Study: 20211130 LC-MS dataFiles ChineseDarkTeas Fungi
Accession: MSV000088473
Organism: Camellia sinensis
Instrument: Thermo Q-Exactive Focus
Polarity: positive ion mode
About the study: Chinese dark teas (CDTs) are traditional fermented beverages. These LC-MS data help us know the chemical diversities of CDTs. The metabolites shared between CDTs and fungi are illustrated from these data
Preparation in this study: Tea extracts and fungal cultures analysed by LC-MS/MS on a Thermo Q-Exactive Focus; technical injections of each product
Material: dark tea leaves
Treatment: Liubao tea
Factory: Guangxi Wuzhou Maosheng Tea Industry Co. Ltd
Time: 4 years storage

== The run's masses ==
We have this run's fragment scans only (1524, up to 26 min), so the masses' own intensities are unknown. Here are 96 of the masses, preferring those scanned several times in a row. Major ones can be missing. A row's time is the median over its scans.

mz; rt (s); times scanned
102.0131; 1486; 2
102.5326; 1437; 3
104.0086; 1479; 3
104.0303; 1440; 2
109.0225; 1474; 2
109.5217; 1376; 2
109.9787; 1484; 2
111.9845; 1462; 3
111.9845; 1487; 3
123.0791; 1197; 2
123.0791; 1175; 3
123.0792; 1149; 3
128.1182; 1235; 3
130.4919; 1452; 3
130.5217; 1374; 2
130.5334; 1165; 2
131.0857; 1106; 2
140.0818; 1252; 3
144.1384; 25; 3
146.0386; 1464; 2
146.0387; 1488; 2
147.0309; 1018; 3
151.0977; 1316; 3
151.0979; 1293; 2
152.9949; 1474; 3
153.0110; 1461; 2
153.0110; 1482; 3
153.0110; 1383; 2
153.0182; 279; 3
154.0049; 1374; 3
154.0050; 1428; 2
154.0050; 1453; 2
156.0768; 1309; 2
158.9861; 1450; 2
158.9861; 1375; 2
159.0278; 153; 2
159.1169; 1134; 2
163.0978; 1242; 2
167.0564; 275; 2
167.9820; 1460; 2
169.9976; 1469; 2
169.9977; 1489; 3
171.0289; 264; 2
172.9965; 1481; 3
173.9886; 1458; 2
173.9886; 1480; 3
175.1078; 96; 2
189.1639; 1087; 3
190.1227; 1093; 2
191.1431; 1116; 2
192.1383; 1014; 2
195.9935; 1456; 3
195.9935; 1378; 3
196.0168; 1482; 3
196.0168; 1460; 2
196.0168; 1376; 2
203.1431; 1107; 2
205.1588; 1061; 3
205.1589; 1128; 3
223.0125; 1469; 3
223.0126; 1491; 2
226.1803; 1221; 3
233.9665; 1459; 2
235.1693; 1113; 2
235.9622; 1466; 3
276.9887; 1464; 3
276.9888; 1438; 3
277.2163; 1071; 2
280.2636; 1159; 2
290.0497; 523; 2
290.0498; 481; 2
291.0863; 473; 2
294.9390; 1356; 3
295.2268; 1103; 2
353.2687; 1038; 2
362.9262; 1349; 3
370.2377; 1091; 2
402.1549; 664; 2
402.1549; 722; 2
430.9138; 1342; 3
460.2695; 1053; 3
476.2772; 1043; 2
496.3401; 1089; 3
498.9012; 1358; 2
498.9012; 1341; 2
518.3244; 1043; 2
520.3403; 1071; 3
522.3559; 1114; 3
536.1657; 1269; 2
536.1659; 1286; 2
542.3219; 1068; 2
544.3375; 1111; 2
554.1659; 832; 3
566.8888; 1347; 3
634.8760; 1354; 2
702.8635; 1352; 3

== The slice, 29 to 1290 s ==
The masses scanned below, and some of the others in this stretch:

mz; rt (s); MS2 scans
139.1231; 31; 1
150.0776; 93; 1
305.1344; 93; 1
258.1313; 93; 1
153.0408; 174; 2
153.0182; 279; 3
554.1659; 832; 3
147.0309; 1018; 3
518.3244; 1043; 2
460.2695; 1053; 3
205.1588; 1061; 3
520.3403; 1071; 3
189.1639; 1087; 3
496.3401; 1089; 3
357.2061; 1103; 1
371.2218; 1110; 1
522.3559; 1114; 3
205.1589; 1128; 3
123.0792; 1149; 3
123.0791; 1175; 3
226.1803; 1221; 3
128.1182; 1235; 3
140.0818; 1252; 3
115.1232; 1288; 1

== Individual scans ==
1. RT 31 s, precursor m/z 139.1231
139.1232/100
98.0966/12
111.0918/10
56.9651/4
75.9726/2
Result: Composition C8H15N2+; not identified further. Confidence 0.99.
Annotated peaks:
  m/z 98.0966 C6H12N+ loss of C2H3N
  m/z 111.0918 C6H11N2+ loss of C2H4
  m/z 139.1232 C8H15N2+ precursor

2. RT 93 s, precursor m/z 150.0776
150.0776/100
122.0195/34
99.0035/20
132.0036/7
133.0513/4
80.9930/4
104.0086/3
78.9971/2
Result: Tentative composition C6H8N5+.

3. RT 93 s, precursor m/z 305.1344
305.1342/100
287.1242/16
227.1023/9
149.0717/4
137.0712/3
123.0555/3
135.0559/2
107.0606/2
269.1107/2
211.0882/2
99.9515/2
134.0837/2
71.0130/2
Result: [M+H]+ of C12H20N2O7; a weak lead is Deoxyfructosazine, OCC(O)C(O)Cc1cnc(C(O)C(O)C(O)CO)cn1 or something close to it. Confidence 0.58. Class: Diazines.
Annotated peaks:
  m/z 71.0130 C3H3O2+
  m/z 107.0606 C6H7N2+ loss of C6H14O7
  m/z 123.0555 C6H7N2O+ loss of C6H14O6
  m/z 135.0559 C7H7N2O+
  m/z 137.0712 C7H9N2O+ loss of C5H12O6
  m/z 149.0717 C8H9N2O+
  m/z 227.1023 C10H15N2O4+ loss of C2H6O3
  m/z 287.1242 C12H19N2O6+ loss of H2O
  m/z 305.1342 C12H21N2O7+ precursor
Ranked candidates for C12H20N2O7 [M+H]+:
  0.28 Deoxyfructosazine, OCC(O)C(O)Cc1cnc(C(O)C(O)C(O)CO)cn1
  0.24 OCC(O)C(O)Cc1cncc(C(O)C(O)C(O)CO)n1
  0.03 OCC(O)CC(O)c1cnc(C(O)C(O)C(O)CO)cn1
  0.45 other

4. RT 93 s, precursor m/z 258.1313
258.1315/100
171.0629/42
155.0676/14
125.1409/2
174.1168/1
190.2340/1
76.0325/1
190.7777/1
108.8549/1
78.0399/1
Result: Tentative composition C10H21NNaO5+. Confidence 0.50.
Annotated peaks:
  m/z 155.0676 C6H12NaO3+ loss of C4H9NO2
  m/z 171.0629 C6H12NaO4+ loss of C4H9NO
  m/z 258.1315 C10H21NNaO5+ precursor

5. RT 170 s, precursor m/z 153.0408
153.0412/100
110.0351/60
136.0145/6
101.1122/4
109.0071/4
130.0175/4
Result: C5H5N4O2+; most likely C5H4N4O2 as [M+H]+. No structure assigned. Confidence 0.98.
Annotated peaks:
  m/z 110.0351 C4H4N3O+ loss of HNCO
  m/z 153.0412 C5H5N4O2+ precursor
Ranked candidates for C5H4N4O2 [M+H]+:
  0.38 Oxypurinol, O=c1nc2[nH][nH]cc-2c(=O)[nH]1
  0.62 other

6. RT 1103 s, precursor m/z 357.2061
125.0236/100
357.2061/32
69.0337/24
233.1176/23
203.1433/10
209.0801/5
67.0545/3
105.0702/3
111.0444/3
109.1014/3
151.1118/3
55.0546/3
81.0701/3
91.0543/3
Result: Composition C22H29O4+; not identified further. Confidence 0.97.
Annotated peaks:
  m/z 69.0337 C4H5O+
  m/z 125.0236 C6H5O3+
  m/z 203.1433 C14H19O+ loss of C8H10O3
  m/z 233.1176 C14H17O3+ loss of C8H12O
  m/z 357.2061 C22H29O4+ precursor

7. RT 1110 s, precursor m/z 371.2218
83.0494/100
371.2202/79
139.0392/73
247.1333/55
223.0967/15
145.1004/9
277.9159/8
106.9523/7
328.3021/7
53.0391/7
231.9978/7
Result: Composition C23H31O4+; not identified further. Confidence 0.99.
Annotated peaks:
  m/z 53.0391 C4H5+
  m/z 83.0494 C5H7O+
  m/z 139.0392 C7H7O3+
  m/z 223.0967 C12H15O4+ loss of C11H16
  m/z 247.1333 C15H19O3+ loss of C8H12O
  m/z 371.2202 C23H31O4+ precursor

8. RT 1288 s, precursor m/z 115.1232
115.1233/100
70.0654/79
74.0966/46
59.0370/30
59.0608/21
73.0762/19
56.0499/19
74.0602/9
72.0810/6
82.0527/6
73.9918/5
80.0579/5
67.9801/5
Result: Composition C6H15N2+; not identified further. Confidence 1.00. Class: Organonitrogen compounds.
Annotated peaks:
  m/z 56.0499 C3H6N+ loss of C3H9N
  m/z 59.0608 C2H7N2+ loss of C4H8
  m/z 70.0654 C4H8N+ loss of C2H7N
  m/z 72.0810 C4H10N+ loss of C2H5N
  m/z 73.0762 C3H9N2+ loss of C3H6
  m/z 74.0966 C4H12N+ loss of C2H3N
  m/z 115.1233 C6H15N2+ precursor

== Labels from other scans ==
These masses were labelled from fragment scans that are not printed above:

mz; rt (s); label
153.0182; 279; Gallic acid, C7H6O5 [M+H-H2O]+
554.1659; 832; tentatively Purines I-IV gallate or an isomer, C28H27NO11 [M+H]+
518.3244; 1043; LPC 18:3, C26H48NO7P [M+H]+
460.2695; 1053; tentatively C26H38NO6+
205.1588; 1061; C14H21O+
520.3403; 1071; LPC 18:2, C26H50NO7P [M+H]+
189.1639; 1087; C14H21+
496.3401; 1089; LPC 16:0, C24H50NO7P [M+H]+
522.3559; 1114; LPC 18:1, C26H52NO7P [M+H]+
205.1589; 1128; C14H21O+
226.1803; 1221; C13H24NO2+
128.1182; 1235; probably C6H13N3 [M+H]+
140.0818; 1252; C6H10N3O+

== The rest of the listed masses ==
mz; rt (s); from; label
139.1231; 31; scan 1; C8H15N2+
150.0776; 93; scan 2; tentatively C6H8N5+
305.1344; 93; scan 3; tentatively Deoxyfructosazine or an isomer, C12H20N2O7 [M+H]+
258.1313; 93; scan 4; tentatively C10H21NNaO5+
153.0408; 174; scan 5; probably C5H4N4O2 [M+H]+
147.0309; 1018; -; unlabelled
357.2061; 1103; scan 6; C22H29O4+
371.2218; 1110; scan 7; C23H31O4+
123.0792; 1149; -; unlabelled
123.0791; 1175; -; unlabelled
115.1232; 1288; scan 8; C6H15N2+